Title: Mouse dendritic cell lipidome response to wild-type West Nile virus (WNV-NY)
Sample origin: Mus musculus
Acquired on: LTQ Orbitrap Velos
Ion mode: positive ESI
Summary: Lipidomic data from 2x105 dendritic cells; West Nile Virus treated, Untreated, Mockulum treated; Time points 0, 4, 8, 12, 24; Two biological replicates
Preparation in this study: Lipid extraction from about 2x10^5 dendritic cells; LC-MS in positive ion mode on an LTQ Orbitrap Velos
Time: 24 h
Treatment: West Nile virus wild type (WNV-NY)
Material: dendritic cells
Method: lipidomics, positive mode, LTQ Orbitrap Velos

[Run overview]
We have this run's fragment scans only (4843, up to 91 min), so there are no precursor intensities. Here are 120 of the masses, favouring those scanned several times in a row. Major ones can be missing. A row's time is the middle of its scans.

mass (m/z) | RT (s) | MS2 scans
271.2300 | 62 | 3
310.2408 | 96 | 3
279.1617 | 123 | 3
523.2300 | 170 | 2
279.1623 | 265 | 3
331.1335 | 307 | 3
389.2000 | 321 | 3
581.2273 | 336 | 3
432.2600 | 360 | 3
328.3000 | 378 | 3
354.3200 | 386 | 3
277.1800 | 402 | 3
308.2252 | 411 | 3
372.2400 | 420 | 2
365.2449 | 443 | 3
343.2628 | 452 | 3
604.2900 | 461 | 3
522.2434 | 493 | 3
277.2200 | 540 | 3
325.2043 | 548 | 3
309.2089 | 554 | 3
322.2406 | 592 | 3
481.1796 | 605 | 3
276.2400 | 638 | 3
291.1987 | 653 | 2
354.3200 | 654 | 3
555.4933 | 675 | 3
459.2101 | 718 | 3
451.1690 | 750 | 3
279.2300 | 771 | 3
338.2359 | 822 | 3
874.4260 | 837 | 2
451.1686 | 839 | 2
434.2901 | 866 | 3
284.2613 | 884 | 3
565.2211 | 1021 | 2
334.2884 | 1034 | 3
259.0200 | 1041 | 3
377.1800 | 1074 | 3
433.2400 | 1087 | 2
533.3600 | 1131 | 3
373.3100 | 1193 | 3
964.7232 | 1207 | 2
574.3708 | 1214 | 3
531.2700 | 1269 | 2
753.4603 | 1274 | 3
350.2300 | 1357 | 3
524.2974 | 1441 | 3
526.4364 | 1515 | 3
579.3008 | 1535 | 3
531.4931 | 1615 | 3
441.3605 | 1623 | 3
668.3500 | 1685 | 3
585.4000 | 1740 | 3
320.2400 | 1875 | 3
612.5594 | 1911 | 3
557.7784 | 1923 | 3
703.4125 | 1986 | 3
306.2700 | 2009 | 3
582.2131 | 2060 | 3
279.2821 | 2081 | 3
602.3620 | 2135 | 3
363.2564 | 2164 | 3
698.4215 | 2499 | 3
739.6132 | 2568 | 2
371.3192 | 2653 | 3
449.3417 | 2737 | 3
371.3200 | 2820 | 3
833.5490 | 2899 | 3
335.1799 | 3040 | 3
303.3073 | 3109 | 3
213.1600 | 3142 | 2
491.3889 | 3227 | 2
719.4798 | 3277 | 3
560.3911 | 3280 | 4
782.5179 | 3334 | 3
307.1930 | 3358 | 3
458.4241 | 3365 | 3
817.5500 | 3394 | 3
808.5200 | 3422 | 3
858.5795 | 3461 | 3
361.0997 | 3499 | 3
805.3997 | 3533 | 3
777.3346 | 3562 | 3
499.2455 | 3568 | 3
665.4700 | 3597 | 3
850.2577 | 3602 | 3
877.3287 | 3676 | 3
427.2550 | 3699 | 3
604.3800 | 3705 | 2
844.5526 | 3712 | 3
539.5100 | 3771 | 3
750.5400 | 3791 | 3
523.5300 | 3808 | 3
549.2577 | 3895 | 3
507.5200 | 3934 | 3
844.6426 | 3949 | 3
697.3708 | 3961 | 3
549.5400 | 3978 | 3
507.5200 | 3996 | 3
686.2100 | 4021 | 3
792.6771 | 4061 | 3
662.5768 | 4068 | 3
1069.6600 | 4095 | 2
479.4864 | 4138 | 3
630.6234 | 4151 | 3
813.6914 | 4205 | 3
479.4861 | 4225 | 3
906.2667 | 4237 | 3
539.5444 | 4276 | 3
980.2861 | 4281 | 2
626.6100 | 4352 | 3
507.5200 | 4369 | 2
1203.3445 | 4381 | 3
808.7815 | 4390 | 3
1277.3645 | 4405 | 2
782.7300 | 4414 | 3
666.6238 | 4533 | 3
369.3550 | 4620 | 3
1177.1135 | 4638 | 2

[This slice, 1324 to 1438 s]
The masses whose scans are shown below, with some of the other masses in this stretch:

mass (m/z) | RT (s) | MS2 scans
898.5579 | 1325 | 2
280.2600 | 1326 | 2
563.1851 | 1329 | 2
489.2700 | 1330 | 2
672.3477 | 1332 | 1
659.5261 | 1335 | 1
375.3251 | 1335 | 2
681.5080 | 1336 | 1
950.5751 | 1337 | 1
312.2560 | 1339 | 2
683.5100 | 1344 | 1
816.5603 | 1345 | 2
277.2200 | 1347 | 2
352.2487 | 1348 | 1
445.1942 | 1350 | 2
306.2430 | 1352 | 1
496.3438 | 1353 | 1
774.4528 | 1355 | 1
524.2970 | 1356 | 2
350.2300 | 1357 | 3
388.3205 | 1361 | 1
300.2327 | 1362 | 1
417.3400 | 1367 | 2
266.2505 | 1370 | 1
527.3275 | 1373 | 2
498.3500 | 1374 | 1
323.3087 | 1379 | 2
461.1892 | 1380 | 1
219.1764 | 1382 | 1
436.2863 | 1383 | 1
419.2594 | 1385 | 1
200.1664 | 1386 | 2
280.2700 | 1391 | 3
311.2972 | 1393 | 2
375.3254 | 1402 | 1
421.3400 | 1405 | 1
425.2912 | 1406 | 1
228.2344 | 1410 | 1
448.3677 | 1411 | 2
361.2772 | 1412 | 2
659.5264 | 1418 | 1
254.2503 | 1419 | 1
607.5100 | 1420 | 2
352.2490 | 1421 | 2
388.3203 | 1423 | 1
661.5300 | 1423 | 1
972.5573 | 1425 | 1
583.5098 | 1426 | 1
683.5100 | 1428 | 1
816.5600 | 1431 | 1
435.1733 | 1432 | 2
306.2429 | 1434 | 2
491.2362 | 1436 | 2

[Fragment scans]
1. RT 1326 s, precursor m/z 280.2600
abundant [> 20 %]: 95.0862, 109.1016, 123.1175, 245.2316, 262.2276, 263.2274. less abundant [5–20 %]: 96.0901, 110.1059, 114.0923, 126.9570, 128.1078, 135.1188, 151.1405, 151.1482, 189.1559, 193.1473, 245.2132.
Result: No formula scored well. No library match.

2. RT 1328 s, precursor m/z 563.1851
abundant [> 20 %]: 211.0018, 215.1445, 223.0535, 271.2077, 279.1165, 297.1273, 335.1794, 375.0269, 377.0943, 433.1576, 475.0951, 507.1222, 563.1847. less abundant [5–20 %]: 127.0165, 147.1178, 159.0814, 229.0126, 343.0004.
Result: Mass differences fit C4H8 to 507.1222. Formula candidates: C24H37O11P2+, score 0.81. Top candidate: [M+H]+ of C24H36O11P2. Under C24H37O11P2+: assigned ions: 507.1222 C20H29O11P2+, 475.0951 C19H25O10P2+, 433.1576 C19H31O7P2+, 377.0943 C15H23O7P2+, 375.0269 C10H17O11P2+, 343.0004 C9H13O10P2+, 335.1794 C19H28O3P+, 297.1273 C15H22O4P+, 279.1165 C15H20O3P+, 271.2077 C19H27O+, 229.0126 C5H10O8P+, 223.0535 C11H12O3P+, 215.1445 C15H19O+, 211.0018 C5H8O7P+, 159.0814 C11H11O+, 147.1178 C11H15+, 127.0165 C2H8O4P+. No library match.

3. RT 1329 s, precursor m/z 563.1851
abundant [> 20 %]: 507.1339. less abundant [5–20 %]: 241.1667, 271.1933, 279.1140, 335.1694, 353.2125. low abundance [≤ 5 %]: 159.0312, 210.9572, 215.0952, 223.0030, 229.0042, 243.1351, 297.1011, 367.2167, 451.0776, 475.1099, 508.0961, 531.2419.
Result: Formula candidates: C25H31N4O9S+, score 0.12. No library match.

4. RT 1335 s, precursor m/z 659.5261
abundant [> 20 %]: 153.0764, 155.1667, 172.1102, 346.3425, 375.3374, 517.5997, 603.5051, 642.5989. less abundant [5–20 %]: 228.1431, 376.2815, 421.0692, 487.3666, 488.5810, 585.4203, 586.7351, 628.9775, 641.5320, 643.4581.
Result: Tentatively the lipid HexCer 30:2;O2 (C36H67NO8, [M+NH4]+).

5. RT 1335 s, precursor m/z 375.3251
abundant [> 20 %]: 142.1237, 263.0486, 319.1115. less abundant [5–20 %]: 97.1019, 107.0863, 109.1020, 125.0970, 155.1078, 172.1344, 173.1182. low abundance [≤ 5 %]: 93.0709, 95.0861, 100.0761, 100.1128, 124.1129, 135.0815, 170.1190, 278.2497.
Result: By mass alone: 155.1078 C9H15O2+, 142.1237 C8H16NO+, 125.0970 C8H13O+, 109.1020 C8H13+, 107.0863 C8H11+, 97.1019 C7H13+. No formula scored well. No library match.

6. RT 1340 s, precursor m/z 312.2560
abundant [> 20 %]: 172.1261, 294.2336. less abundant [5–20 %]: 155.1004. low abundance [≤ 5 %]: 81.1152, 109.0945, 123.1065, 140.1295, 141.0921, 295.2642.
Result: Ion formula C18H34NO3+; adduct and structure open. This scan alone may not settle the call. Much of the strong signal is not assigned to this ion.

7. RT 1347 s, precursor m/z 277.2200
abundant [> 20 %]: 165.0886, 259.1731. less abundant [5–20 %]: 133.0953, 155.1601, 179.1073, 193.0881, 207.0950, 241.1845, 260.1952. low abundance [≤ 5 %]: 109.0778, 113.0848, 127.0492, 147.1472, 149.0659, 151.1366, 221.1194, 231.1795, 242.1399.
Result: Ion formula C18H29O2+; adduct and structure open. This scan alone may not settle the call. Much of the strong signal is not assigned to this ion.

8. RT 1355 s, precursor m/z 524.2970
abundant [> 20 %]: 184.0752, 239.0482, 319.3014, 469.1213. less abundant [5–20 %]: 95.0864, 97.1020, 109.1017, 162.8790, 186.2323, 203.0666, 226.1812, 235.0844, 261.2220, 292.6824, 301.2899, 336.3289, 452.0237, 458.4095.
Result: By mass alone: 109.1017 C8H13+, 97.1020 C7H13+, 95.0864 C7H11+. No formula scored well. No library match.

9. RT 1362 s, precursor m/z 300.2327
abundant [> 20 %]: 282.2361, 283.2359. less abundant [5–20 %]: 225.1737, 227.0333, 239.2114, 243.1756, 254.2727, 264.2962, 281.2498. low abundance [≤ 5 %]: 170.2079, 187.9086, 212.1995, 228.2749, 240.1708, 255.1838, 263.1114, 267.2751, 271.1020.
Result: Ion formula C18H31NNaO+; adduct and structure open. This ion alone may not settle the call. Much of the strong signal is not assigned to this ion.

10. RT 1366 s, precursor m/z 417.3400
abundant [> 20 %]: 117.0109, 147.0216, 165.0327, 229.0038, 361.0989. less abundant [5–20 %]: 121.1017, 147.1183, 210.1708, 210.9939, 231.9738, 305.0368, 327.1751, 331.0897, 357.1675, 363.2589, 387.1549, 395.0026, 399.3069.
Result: By mass alone: 147.1183 C11H15+, 121.1017 C9H13+. No formula scored well. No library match.

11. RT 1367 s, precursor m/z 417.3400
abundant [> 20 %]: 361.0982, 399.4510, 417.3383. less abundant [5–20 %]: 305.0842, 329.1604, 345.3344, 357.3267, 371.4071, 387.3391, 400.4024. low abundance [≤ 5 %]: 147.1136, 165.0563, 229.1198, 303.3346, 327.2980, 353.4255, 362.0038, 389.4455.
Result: Best ion formula, uncertain: C27H45O3+. Much of the strong signal is not assigned to this ion.

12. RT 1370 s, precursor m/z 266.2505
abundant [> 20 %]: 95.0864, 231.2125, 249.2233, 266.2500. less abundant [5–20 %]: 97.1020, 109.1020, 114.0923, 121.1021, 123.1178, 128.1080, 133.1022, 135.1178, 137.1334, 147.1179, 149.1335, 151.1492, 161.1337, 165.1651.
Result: Ion formula C17H32NO+; adduct and structure open.
Peak formulas, by exact mass:
  95.0864 C7H11+
  97.1020 C7H13+
  109.1020 C8H13+
  114.0923 C6H12NO+
  121.1021 C9H13+
  123.1178 C9H15+
  128.1080 C7H14NO+
  133.1022 C10H13+
  135.1178 C10H15+
  137.1334 C10H17+
  149.1335 C11H17+
  151.1492 C11H19+
  165.1651 C12H21+
  231.2125 C17H27+
  249.2233 C17H29O+
  266.2500 precursor

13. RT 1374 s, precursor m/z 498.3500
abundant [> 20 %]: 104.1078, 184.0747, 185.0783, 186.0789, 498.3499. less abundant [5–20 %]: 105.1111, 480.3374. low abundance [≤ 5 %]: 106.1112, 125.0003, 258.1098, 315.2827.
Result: Best ion formula, uncertain: C24H51NO7P+. The selected precursor is its M+2 isotope peak.

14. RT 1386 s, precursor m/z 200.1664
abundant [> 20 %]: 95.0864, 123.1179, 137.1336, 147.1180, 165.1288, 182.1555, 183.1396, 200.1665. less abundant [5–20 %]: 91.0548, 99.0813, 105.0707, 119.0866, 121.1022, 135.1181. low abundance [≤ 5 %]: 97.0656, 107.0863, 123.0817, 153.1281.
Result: Ion formula C11H22NO2+; adduct and structure open.
Peak formulas, by exact mass:
  91.0548 C7H7+
  95.0864 C7H11+
  97.0656 C6H9O+
  99.0813 C6H11O+
  105.0707 C8H9+
  107.0863 C8H11+
  119.0866 C9H11+
  121.1022 C9H13+
  123.1179 C9H15+
  135.1181 C10H15+
  137.1336 C10H17+
  147.1180 C11H15+
  165.1288 C11H17O+
  182.1555 C11H20NO+
  183.1396 C11H19O2+
  200.1665 precursor

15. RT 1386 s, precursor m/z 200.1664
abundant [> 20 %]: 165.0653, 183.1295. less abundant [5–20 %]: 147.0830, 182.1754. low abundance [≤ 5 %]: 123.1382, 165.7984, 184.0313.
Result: Best ion formula, uncertain: C11H22NO2+. Much of the strong signal is not assigned to this ion.

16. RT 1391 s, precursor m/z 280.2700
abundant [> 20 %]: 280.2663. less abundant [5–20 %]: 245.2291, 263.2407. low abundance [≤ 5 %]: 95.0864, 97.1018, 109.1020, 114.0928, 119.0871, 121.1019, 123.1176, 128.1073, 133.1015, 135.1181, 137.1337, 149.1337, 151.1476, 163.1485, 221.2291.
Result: No formula scored well. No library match.

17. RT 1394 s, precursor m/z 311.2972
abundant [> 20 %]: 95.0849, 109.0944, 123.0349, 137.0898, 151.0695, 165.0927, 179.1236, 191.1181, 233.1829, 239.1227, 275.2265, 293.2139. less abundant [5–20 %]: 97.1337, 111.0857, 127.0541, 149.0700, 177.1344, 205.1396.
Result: Best ion formula, uncertain: C20H39O2+. Much of the strong signal is not assigned to this ion.

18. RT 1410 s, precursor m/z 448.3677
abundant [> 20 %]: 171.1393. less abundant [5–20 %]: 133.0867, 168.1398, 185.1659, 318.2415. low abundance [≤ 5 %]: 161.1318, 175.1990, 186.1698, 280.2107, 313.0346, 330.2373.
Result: Formula candidates: C24H50NO6+, score 0.51. Under C24H50NO6+: fragments: 171.1393 C10H19O2+, 168.1398 C10H18NO+. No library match.

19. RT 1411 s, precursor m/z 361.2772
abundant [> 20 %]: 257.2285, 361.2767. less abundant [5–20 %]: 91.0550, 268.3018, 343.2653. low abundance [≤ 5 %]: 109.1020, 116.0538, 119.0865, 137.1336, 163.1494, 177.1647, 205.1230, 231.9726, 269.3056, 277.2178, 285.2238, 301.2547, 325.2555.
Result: Ion formula C23H37O3+; adduct and structure open.
Peak formulas, by exact mass:
  91.0550 C7H7+
  109.1020 C8H13+
  119.0865 C9H11+
  137.1336 C10H17+
  163.1494 C12H19+
  257.2285 C19H29+
  277.2178 C18H29O2+
  285.2238 C20H29O+
  301.2547 C21H33O+
  325.2555 C23H33O+
  343.2653 C23H35O2+
  361.2767 precursor

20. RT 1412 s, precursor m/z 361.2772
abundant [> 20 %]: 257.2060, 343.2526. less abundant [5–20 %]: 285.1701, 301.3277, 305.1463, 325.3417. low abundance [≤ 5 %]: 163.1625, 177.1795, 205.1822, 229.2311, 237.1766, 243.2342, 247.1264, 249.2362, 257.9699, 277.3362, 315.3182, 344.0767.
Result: Ion formula C23H37O3+; adduct and structure open. This scan alone may not settle the call. Much of the strong signal is not assigned to this ion.

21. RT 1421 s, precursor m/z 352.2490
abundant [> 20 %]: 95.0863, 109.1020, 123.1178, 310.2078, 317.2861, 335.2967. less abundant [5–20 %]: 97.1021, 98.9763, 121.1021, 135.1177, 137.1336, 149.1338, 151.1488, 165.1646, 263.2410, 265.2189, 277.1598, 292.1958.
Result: By mass alone: 165.1646 C12H21+, 151.1488 C11H19+, 149.1338 C11H17+, 137.1336 C10H17+, 135.1177 C10H15+, 123.1178 C9H15+, 121.1021 C9H13+, 109.1020 C8H13+, 97.1021 C7H13+, 95.0863 C7H11+. No formula scored well. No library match.

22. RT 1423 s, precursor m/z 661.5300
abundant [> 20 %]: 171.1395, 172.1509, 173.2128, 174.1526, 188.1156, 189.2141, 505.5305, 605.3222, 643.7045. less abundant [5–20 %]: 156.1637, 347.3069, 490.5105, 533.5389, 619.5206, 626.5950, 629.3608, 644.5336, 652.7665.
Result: Mass differences fit C2H2O to 619.5206. By mass alone: 171.1395 C10H19O2+. No formula scored well. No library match.

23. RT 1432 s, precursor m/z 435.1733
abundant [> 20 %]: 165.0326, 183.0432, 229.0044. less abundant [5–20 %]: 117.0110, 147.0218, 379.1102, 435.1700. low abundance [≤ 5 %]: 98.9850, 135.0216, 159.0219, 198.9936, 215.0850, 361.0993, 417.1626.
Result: Likely formula C19H32O7P2 ([M+H]+, ion C19H33O7P2+). Likely class: Benzene and substituted derivatives.
Ranked candidates for C19H32O7P2 [M+H]+:
  0.20 CC(C)(C)c1ccc(OP2OCC(CO)(COP(O)O)CO2)c(C(C)(C)C)c1 (in silico)
  0.80 none of these
Peak formulas, by exact mass:
  147.0218 C5H8O3P+
  165.0326 C5H10O4P+
  229.0044 C5H11O6P2+
  379.1102 C15H25O7P2+
  435.1700 precursor

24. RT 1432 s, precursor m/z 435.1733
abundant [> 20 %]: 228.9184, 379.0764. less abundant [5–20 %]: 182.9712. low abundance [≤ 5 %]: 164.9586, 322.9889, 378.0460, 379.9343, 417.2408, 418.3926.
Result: Ion formula C19H33O7P2+; adduct and structure open. This scan alone may not settle the call. Much of the strong signal is not assigned to this ion.

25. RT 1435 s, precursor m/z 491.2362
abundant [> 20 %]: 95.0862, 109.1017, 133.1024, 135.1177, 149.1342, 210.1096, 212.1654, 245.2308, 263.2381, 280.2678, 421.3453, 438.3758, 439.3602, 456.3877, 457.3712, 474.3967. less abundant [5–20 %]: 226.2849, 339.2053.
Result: By mass alone: 149.1342 C11H17+, 135.1177 C10H15+, 133.1024 C10H13+, 109.1017 C8H13+, 95.0862 C7H11+. No formula scored well. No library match.

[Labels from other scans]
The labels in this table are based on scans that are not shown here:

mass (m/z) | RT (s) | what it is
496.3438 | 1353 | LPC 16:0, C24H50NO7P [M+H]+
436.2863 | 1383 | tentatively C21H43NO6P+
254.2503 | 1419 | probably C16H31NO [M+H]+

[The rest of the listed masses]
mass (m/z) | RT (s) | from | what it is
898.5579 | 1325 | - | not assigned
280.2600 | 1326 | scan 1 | not assigned
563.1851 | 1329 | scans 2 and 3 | not assigned
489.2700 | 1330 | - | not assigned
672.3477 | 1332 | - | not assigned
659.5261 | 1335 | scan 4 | tentatively HexCer 30:2;O2, C36H67NO8 [M+NH4]+
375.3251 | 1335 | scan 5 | not assigned
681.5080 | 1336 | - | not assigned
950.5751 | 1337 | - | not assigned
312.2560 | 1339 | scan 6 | probably C18H34NO3+ (the spectrum may be mixed)
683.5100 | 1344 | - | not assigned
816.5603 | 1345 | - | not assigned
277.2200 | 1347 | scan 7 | probably C18H29O2+ (the spectrum may be mixed)
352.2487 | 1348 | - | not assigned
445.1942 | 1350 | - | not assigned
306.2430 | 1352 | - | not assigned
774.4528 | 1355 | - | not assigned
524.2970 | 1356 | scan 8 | not assigned
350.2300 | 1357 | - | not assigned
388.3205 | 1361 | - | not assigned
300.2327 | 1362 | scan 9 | probably C18H31NNaO+ (the spectrum may be mixed)
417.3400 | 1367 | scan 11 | tentatively C27H45O3+ (the spectrum may be mixed)
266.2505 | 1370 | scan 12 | C17H32NO+
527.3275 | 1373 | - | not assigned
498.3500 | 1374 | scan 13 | perhaps an isotope peak of C24H51NO7P+
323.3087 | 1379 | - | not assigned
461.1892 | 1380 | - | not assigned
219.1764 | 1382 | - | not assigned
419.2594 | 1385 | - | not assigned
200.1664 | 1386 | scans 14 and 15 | C11H22NO2+
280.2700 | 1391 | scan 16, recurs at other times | not assigned (perhaps background, or a peak's tail)
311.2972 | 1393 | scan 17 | tentatively C20H39O2+ (the spectrum may be mixed)
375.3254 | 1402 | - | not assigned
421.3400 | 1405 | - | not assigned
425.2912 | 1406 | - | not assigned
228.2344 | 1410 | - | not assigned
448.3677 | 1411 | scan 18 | not assigned
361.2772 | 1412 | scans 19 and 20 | C23H37O3+
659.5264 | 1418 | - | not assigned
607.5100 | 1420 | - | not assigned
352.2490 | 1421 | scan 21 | not assigned
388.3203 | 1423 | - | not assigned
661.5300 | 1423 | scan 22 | not assigned
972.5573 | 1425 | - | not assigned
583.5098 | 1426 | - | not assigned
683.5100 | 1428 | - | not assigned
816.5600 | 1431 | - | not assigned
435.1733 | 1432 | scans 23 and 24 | probably C19H32O7P2 [M+H]+
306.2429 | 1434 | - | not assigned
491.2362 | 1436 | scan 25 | not assigned